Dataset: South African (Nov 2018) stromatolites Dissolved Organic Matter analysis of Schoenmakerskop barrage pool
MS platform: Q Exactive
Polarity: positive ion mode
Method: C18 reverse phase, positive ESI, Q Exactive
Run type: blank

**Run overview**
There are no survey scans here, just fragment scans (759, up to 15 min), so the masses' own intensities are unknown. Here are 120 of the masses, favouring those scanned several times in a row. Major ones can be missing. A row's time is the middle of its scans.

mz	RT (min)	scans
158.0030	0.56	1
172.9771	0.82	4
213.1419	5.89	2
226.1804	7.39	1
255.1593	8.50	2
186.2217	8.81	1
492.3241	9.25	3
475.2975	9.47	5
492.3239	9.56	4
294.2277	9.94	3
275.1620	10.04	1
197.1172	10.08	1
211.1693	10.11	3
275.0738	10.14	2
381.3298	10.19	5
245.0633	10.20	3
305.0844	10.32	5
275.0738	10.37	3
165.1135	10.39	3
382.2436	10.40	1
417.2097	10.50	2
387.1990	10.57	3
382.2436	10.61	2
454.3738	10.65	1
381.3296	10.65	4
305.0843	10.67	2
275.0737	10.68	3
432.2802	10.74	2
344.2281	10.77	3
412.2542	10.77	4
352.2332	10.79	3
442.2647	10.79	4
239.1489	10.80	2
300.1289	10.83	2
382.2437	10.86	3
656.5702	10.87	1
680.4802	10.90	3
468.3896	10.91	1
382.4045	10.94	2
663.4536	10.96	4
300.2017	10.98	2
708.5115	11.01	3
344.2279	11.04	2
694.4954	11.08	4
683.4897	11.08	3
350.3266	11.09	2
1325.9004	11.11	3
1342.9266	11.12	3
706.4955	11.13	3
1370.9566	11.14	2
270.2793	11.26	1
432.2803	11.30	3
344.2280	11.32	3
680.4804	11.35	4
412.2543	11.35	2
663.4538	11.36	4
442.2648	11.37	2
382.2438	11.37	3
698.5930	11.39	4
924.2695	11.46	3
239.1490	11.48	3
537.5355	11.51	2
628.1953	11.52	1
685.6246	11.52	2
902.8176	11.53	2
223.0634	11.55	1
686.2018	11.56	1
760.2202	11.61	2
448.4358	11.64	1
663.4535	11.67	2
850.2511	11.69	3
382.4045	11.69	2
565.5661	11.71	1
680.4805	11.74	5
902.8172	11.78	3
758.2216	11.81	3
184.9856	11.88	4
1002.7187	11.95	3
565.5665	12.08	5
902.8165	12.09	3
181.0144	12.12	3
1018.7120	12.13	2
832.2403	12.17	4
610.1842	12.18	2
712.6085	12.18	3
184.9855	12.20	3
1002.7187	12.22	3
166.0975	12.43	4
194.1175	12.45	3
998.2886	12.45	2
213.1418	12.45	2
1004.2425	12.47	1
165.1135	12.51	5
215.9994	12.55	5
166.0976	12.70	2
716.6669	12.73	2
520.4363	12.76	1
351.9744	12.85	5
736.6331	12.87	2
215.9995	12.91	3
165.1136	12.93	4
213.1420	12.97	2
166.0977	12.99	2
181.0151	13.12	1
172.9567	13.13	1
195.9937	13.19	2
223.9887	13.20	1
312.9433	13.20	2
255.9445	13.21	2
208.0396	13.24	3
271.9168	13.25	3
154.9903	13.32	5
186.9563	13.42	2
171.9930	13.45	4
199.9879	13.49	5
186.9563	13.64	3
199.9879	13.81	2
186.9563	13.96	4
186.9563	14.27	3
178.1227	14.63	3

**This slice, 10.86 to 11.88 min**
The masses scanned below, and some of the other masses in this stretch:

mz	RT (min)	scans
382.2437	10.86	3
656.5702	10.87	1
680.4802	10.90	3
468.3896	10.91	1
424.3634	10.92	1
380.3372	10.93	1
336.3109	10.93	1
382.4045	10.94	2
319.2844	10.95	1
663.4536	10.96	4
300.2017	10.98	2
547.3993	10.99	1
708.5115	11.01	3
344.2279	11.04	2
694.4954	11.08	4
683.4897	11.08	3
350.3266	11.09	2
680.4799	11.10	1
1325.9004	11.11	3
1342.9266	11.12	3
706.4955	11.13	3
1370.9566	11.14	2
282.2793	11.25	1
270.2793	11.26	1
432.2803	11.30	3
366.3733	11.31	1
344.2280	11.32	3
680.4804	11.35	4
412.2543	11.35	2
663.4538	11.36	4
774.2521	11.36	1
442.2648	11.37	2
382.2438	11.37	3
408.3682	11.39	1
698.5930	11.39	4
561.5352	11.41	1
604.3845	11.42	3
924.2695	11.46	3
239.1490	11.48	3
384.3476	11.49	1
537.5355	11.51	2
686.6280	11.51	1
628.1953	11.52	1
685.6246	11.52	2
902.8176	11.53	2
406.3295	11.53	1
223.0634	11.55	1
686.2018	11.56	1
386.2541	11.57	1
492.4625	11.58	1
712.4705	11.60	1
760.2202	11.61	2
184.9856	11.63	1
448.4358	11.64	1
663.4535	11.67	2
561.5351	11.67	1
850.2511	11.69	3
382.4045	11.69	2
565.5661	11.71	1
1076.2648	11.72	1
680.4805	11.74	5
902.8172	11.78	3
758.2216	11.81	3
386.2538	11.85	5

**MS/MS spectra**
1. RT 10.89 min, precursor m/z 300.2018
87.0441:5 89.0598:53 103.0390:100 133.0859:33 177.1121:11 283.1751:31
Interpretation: [M+NH4]+ of C12H26O7; a weak lead is Hexaethylene glycol, OCCOCCOCCOCCOCCOCCO or something close to it.
Possible structures for C12H26O7 [M+NH4]+ (probability): Hexaethylene glycol, OCCOCCOCCOCCOCCOCCO 0.46; none of these 0.54
Peak formulas, by exact mass: 87.0441 C4H7O2+; 89.0598 C4H9O2+; 103.0390 C4H7O3+; 133.0859 C6H13O3+; 283.1751 C12H27O7+

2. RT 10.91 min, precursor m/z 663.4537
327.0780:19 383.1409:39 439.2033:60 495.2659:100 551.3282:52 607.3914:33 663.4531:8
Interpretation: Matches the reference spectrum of Tris(2,4-di-tert-butylphenyl)phosphate. Formula C42H63O4P, ion [M+H]+, structure CC(C)(C)c1ccc(OP(=O)(Oc2ccc(C(C)(C)C)cc2C(C)(C)C)Oc2ccc(C(C)(C)C)cc2C(C)(C)C)c(C(C)(C)C)c1. Belongs to Organic phosphoric acids and derivatives.
Peak formulas, by exact mass: 383.1409 C22H24O4P+; 439.2033 C26H32O4P+; 495.2659 C30H40O4P+; 551.3282 C34H48O4P+; 607.3914 C38H56O4P+; 663.4531 precursor

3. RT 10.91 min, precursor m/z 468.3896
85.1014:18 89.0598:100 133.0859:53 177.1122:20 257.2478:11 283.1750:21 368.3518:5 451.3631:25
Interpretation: Ion C24H54NO7+, likely [M+NH4]+ of C24H50O7; structure open. Class: Organooxygen compounds.
Possible structures for C24H50O7 [M+NH4]+ (probability): Hexaethylene glycol monododecyl ether, CCCCCCCCCCCCOCCOCCOCCOCCOCCOCCO 0.23; CCCCCCCCCCC(C)OCCOCCOCCOCCOCCOCCO (in silico) 0.05; none of these 0.72
Peak formulas, by exact mass: 85.1014 C6H13+; 257.2478 C16H33O2+; 283.1750 C12H27O7+; 368.3518 C23H46NO2+; 451.3631 C24H51O7+

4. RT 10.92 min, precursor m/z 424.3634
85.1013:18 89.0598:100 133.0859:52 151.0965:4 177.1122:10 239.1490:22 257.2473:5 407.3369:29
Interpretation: [M+NH4]+ of C22H46O6; a weak lead is Laureth-5, CCCCCCCCCCCCOCCOCCOCCOCCOCCO or something close to it. Class: Organooxygen compounds.
Peak formulas, by exact mass: 85.1013 C6H13+; 151.0965 C6H15O4+; 239.1490 C10H23O6+; 407.3369 C22H47O6+

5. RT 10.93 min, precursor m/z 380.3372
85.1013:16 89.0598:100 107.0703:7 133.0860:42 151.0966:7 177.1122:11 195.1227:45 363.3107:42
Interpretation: [M+NH4]+ of C20H42O5; probably 3,6,9,12-Tetraoxatetracosan-1-ol, CCCCCCCCCCCCOCCOCCOCCOCCO or a near isomer. Class: Organooxygen compounds.
Peak formulas, by exact mass: 85.1013 C6H13+; 107.0703 C4H11O3+; 151.0966 C6H15O4+; 195.1227 C8H19O5+; 363.3107 C20H43O5+

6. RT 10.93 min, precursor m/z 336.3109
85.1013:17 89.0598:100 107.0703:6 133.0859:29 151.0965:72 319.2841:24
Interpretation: [M+NH4]+ of C18H38O4; probably Triethylene Glycol Monododecyl Ether, CCCCCCCCCCCCOCCOCCOCCO or a near isomer. Class: Organooxygen compounds.
Peak formulas, by exact mass: 85.1013 C6H13+; 107.0703 C4H11O3+; 151.0965 C6H15O4+; 319.2841 C18H39O4+

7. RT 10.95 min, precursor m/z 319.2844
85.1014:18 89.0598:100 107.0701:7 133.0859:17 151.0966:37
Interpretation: Comes out with scan 6, and the two masses fit one molecule, C18H38O4, as [M+NH4]+ there and [M+H]+ here. [M+H]+, C18H38O4, CCCCCCCCCCCCOCCOCCOCCO, Triethylene Glycol Monododecyl Ether [level 2] Chain isomers are possible.
Peak formulas, by exact mass: 85.1014 C6H13+; 107.0701 C4H11O3+; 151.0966 C6H15O4+

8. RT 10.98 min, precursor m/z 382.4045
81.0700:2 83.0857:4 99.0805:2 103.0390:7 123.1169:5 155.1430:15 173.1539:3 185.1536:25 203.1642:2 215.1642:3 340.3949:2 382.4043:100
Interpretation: Best ion formula, uncertain: C25H52NO+.

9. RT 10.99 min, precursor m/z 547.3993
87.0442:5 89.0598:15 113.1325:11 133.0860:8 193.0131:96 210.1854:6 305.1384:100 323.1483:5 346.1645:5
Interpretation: Ion C33H55O6+, likely [M+H]+ of C33H54O6; structure open. Class: Benzene and substituted derivatives.
Peak formulas, by exact mass: 87.0442 C4H7O2+; 113.1325 C8H17+; 193.0131 C9H5O5+; 305.1384 C17H21O5+; 323.1483 C17H23O6+

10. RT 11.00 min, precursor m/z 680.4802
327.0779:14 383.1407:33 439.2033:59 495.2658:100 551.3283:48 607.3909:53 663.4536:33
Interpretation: Comes out with scan 2, and together they fit one molecule, C42H63O4P, as [M+H]+ there and [M+NH4]+ here. [M+NH4]+ of C42H63O4P, probably Tris(2,4-di-tert-butylphenyl)phosphate, CC(C)(C)c1ccc(OP(=O)(Oc2ccc(C(C)(C)C)cc2C(C)(C)C)Oc2ccc(C(C)(C)C)cc2C(C)(C)C)c(C(C)(C)C)c1. Class: Organic phosphoric acids and derivatives.
Possible structures for C42H63O4P [M+NH4]+ (probability): Tris(2,4-di-tert-butylphenyl)phosphate, CC(C)(C)c1ccc(OP(=O)(Oc2ccc(C(C)(C)C)cc2C(C)(C)C)Oc2ccc(C(C)(C)C)cc2C(C)(C)C)c(C(C)(C)C)c1 0.84; none of these 0.16
Peak formulas, by exact mass: 327.0779 C18H16O4P+; 383.1407 C22H24O4P+; 439.2033 C26H32O4P+; 495.2658 C30H40O4P+; 551.3283 C34H48O4P+; 607.3909 C38H56O4P+; 663.4536 C42H64O4P+

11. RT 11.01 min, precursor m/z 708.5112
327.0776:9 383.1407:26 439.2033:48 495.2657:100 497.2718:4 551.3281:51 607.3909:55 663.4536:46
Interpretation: Formula candidates: C44H71NO4P+ 0.14. Mass differences fit C2H7N to 663.4536.

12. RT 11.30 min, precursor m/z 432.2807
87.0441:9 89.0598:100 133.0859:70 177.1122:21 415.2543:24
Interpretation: [M+NH4]+ of C18H38O10, probably Nonaethylene glycol, OCCOCCOCCOCCOCCOCCOCCOCCOCCO. Class: Organooxygen compounds.
Possible structures for C18H38O10 [M+NH4]+ (probability): Nonaethylene glycol, OCCOCCOCCOCCOCCOCCOCCOCCOCCO 0.88; none of these 0.12
Peak formulas, by exact mass: 87.0441 C4H7O2+; 89.0598 C4H9O2+; 133.0859 C6H13O3+; 177.1122 C8H17O4+; 415.2543 C18H39O10+

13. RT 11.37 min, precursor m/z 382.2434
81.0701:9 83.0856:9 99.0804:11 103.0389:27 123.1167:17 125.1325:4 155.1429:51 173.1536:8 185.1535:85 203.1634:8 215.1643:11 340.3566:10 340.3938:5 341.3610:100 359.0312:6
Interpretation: Ion C17H36NO8+, likely [M+NH4]+ of C17H32O8; structure open.
Peak formulas, by exact mass: 81.0701 C6H9+; 83.0856 C6H11+; 99.0804 C6H11O+; 103.0389 C4H7O3+; 123.1167 C9H15+; 125.1325 C9H17+; 155.1429 C10H19O+; 173.1536 C10H21O2+; 185.1535 C11H21O2+; 203.1634 C11H23O3+; 215.1643 C12H23O3+

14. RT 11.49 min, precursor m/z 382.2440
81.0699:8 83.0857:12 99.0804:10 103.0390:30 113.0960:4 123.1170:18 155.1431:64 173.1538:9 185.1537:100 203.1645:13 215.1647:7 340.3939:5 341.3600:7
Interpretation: Ion C17H36NO8+, likely [M+NH4]+ of C17H32O8; structure open.
Peak formulas, by exact mass: 81.0699 C6H9+; 83.0857 C6H11+; 99.0804 C6H11O+; 103.0390 C4H7O3+; 113.0960 C7H13O+; 123.1170 C9H15+; 155.1431 C10H19O+; 173.1538 C10H21O2+; 185.1537 C11H21O2+; 203.1645 C11H23O3+; 215.1647 C12H23O3+

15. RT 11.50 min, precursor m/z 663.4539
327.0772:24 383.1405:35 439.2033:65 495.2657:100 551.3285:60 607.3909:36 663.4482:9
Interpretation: Putatively Tris(2,4-di-tert-butylphenyl)phosphate (C42H63O4P, [M+H]+): CC(C)(C)c1ccc(OP(=O)(Oc2ccc(C(C)(C)C)cc2C(C)(C)C)Oc2ccc(C(C)(C)C)cc2C(C)(C)C)c(C(C)(C)C)c1. Belongs to Organic acids and derivatives > Organic phosphoric acids and derivatives.
Peak formulas, by exact mass: 383.1405 C22H24O4P+; 439.2033 C26H32O4P+; 495.2657 C30H40O4P+; 551.3285 C34H48O4P+; 607.3909 C38H56O4P+; 663.4482 precursor

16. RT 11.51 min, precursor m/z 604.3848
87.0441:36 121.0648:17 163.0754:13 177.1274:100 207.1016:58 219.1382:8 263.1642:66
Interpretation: Composition C34H54NO8+; not identified further. Class: Benzene and substituted derivatives.
Peak formulas, by exact mass: 87.0441 C4H7O2+; 121.0648 C8H9O+; 163.0754 C10H11O2+; 177.1274 C12H17O+; 207.1016 C12H15O3+; 219.1382 C14H19O2+; 263.1642 C16H23O3+

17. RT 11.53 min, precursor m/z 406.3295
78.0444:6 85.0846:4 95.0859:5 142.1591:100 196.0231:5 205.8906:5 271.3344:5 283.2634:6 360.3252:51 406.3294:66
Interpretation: Ion C23H45NNaO3+, likely [M+Na]+ of C23H45NO3; structure open. This ion alone may not settle the call.
Peak formulas, by exact mass: 95.0859 C7H11+; 142.1591 C9H20N+; 283.2634 C18H35O2+; 406.3294 precursor

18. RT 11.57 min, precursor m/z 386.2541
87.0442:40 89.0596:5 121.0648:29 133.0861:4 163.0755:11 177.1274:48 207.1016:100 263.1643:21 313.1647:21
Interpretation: Composition C20H36NO6+; not identified further. Class: Benzene and substituted derivatives.
Peak formulas, by exact mass: 87.0442 C4H7O2+; 89.0596 C4H9O2+; 121.0648 C8H9O+; 133.0861 C6H13O3+; 163.0755 C10H11O2+; 177.1274 C12H17O+; 207.1016 C12H15O3+; 313.1647 C16H25O6+

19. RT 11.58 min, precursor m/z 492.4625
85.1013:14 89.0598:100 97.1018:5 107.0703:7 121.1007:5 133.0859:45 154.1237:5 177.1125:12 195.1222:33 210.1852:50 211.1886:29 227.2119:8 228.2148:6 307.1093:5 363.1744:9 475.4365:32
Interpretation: Composition C28H62NO5+; not identified further.
Peak formulas, by exact mass: 85.1013 C6H13+; 97.1018 C7H13+; 107.0703 C4H11O3+; 121.1007 C9H13+; 195.1222 C8H19O5+; 210.1852 C13H24NO+; 475.4365 C28H59O5+

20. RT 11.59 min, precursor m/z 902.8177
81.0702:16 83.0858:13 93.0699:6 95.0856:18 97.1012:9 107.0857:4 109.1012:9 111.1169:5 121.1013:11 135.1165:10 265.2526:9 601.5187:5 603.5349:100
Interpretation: triacylglycerol; TG 54:3; C57H104O6; [M+NH4]+.
Peak formulas, by exact mass: 81.0702 C6H9+; 83.0858 C6H11+; 93.0699 C7H9+; 95.0856 C7H11+; 97.1012 C7H13+; 107.0857 C8H11+; 109.1012 C8H13+; 111.1169 C8H15+; 121.1013 C9H13+; 135.1165 C10H15+; 265.2526 C18H33O+; 601.5187 C39H69O4+; 603.5349 C39H71O4+

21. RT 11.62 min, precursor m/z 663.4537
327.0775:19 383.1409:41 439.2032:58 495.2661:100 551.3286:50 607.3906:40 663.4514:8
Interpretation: Level 2: Tris(2,4-di-tert-butylphenyl)phosphate | C42H63O4P | [M+H]+ | CC(C)(C)c1ccc(OP(=O)(Oc2ccc(C(C)(C)C)cc2C(C)(C)C)Oc2ccc(C(C)(C)C)cc2C(C)(C)C)c(C(C)(C)C)c1. (Organic acids and derivatives > Organic phosphoric acids and derivatives).
Peak formulas, by exact mass: 383.1409 C22H24O4P+; 439.2032 C26H32O4P+; 495.2661 C30H40O4P+; 551.3286 C34H48O4P+; 607.3906 C38H56O4P+; 663.4514 precursor

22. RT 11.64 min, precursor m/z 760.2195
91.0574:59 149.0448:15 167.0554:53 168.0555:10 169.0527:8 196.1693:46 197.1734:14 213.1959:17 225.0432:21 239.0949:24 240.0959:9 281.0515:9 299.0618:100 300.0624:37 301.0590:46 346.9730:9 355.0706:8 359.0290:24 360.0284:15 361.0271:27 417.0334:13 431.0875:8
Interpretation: Not annotated.

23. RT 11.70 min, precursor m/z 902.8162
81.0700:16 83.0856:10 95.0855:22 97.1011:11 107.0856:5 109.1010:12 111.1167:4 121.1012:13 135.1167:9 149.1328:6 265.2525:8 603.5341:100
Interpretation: triacylglycerol; TG 54:3; C57H104O6; [M+NH4]+.
Peak formulas, by exact mass: 81.0700 C6H9+; 83.0856 C6H11+; 95.0855 C7H11+; 97.1011 C7H13+; 107.0856 C8H11+; 109.1010 C8H13+; 111.1167 C8H15+; 121.1012 C9H13+; 135.1167 C10H15+; 149.1328 C11H17+; 265.2525 C18H33O+; 603.5341 C39H71O4+

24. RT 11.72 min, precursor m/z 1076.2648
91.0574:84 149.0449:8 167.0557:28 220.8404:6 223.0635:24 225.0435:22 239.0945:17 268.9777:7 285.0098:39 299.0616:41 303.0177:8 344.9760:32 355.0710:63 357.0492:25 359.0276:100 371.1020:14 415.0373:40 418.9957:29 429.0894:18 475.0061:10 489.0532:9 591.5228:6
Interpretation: Reads as siloxane background ion.

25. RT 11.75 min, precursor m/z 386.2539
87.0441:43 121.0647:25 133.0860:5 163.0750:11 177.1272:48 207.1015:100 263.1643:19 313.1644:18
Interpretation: Composition C20H36NO6+; not identified further. Class: Benzene and substituted derivatives.
Peak formulas, by exact mass: 87.0441 C4H7O2+; 121.0647 C8H9O+; 133.0860 C6H13O3+; 163.0750 C10H11O2+; 177.1272 C12H17O+; 207.1015 C12H15O3+; 313.1644 C16H25O6+

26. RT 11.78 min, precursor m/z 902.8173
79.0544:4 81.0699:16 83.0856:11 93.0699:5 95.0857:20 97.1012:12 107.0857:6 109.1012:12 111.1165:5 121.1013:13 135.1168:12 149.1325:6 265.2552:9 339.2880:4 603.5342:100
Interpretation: [M+NH4]+ of TG 54:3, C57H104O6 (rule-based lipid annotation). Only the total of carbons and double bonds is known.
Peak formulas, by exact mass: 79.0544 C6H7+; 81.0699 C6H9+; 83.0856 C6H11+; 93.0699 C7H9+; 95.0857 C7H11+; 97.1012 C7H13+; 107.0857 C8H11+; 109.1012 C8H13+; 111.1165 C8H15+; 121.1013 C9H13+; 135.1168 C10H15+; 149.1325 C11H17+; 603.5342 C39H71O4+

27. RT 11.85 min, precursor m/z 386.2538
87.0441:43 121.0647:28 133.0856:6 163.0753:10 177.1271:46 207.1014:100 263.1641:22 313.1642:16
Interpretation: Composition C20H36NO6+; not identified further. Class: Benzene and substituted derivatives.
Peak formulas, by exact mass: 87.0441 C4H7O2+; 121.0647 C8H9O+; 133.0856 C6H13O3+; 163.0753 C10H11O2+; 177.1271 C12H17O+; 207.1014 C12H15O3+; 313.1642 C16H25O6+

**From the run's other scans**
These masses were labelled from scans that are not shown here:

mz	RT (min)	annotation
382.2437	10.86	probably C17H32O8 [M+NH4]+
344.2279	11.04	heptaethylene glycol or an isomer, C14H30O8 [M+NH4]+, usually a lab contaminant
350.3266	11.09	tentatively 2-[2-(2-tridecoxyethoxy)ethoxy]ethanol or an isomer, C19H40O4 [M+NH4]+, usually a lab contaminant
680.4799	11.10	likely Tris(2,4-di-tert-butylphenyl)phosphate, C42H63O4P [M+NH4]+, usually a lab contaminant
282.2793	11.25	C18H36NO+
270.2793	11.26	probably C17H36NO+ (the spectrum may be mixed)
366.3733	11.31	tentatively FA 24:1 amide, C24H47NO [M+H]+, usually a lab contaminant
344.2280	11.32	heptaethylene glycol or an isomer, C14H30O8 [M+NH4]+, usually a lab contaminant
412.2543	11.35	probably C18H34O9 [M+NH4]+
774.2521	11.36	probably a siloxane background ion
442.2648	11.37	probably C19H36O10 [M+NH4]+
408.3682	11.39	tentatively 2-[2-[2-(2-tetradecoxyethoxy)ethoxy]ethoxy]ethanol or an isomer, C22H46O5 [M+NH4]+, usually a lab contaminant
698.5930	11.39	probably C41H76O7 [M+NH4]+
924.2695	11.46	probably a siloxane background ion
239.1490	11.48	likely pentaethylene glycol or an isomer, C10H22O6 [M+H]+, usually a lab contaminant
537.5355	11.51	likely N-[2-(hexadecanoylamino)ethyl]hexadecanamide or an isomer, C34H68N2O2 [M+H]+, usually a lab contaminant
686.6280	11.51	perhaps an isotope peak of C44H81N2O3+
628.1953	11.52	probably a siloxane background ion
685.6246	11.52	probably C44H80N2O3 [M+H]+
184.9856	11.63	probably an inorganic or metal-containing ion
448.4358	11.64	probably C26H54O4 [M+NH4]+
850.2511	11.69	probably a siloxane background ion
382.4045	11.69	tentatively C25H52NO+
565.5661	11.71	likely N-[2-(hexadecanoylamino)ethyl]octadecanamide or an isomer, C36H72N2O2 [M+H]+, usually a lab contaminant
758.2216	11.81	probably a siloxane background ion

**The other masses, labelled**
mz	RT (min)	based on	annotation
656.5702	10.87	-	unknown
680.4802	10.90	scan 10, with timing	probably [M+NH4]+ of the molecule that gives 663.4536 (putatively Tris(2,4-di-tert-butylphenyl)phosphate), usually a lab contaminant
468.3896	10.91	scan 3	probably C24H50O7 [M+NH4]+
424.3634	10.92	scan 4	tentatively Laureth-5 or an isomer, C22H46O6 [M+NH4]+, usually a lab contaminant
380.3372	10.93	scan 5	likely 3,6,9,12-Tetraoxatetracosan-1-ol or an isomer, C20H42O5 [M+NH4]+, usually a lab contaminant
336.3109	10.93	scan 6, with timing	probably [M+NH4]+ of the molecule that gives 319.2844 (putatively Triethylene Glycol Monododecyl Ether or an isomer), usually a lab contaminant
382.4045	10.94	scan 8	tentatively C25H52NO+
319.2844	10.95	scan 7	putatively Triethylene Glycol Monododecyl Ether or an isomer, C18H38O4 [M+H]+, usually a lab contaminant
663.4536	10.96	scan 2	putatively Tris(2,4-di-tert-butylphenyl)phosphate, C42H63O4P [M+H]+, usually a lab contaminant
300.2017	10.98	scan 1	tentatively Hexaethylene glycol or an isomer, C12H26O7 [M+NH4]+, usually a lab contaminant
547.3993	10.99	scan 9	probably C33H54O6 [M+H]+
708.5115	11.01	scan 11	unknown
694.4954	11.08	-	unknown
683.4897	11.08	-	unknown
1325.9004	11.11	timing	probably [2M+H]+ of the molecule that gives 680.4799 (likely Tris(2,4-di-tert-butylphenyl)phosphate), usually a lab contaminant
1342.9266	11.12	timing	probably [2M+NH4]+ of the molecule that gives 680.4799 (likely Tris(2,4-di-tert-butylphenyl)phosphate), usually a lab contaminant
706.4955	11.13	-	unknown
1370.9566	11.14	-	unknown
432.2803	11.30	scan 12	likely Nonaethylene glycol, C18H38O10 [M+NH4]+, usually a lab contaminant
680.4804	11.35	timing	probably [M+NH4]+ of the molecule that gives 663.4538 (putatively Tris(2,4-di-tert-butylphenyl)phosphate), usually a lab contaminant
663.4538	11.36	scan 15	putatively Tris(2,4-di-tert-butylphenyl)phosphate, C42H63O4P [M+H]+, usually a lab contaminant
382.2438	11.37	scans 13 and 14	probably C17H32O8 [M+NH4]+
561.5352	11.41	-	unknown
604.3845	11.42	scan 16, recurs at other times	C34H54NO8+ (perhaps background, or a peak's tail)
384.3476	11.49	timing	probably [M+H]+ of the molecule that gives 406.3295 (C23H45NO3)
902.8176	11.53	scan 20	TG 54:3, C57H104O6 [M+NH4]+
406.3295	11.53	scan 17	probably C23H45NO3 [M+Na]+
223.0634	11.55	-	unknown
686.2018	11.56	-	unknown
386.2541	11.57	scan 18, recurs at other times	C20H36NO6+ (perhaps background, or a peak's tail)
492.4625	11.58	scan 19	C28H62NO5+
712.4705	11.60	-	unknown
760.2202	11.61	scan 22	unknown
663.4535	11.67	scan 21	putatively Tris(2,4-di-tert-butylphenyl)phosphate, C42H63O4P [M+H]+, usually a lab contaminant
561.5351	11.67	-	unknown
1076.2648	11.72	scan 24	probably a siloxane background ion
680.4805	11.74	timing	probably [M+NH4]+ of the molecule that gives 663.4535 (putatively Tris(2,4-di-tert-butylphenyl)phosphate), usually a lab contaminant
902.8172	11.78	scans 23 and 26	TG 54:3, C57H104O6 [M+NH4]+
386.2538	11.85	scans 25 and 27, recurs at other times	C20H36NO6+ (perhaps background, or a peak's tail)

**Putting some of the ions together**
- At 10.95 min, 2 masses probably come from one molecule, putatively Triethylene Glycol Monododecyl Ether or an isomer (C18H38O4), usually a lab contaminant: 319.2844 [M+H]+ and 336.3109 [M+NH4]+.
- At 10.96 min, 2 masses probably come from one molecule, putatively Tris(2,4-di-tert-butylphenyl)phosphate (C42H63O4P), usually a lab contaminant: 663.4536 [M+H]+ and 680.4802 [M+NH4]+.
- At 11.10 min, 3 masses probably come from one molecule, likely Tris(2,4-di-tert-butylphenyl)phosphate (C42H63O4P), usually a lab contaminant: 680.4799 [M+NH4]+, 1325.9004 [2M+H]+ and 1342.9266 [2M+NH4]+.
- At 11.36 min, 2 masses probably come from one molecule, putatively Tris(2,4-di-tert-butylphenyl)phosphate (C42H63O4P), usually a lab contaminant: 663.4538 [M+H]+ and 680.4804 [M+NH4]+.
- At 11.53 min, 2 masses probably come from one molecule, C23H45NO3: 406.3295 [M+Na]+ and 384.3476 [M+H]+.
- At 11.67 min, 2 masses probably come from one molecule, putatively Tris(2,4-di-tert-butylphenyl)phosphate (C42H63O4P), usually a lab contaminant: 663.4535 [M+H]+ and 680.4805 [M+NH4]+.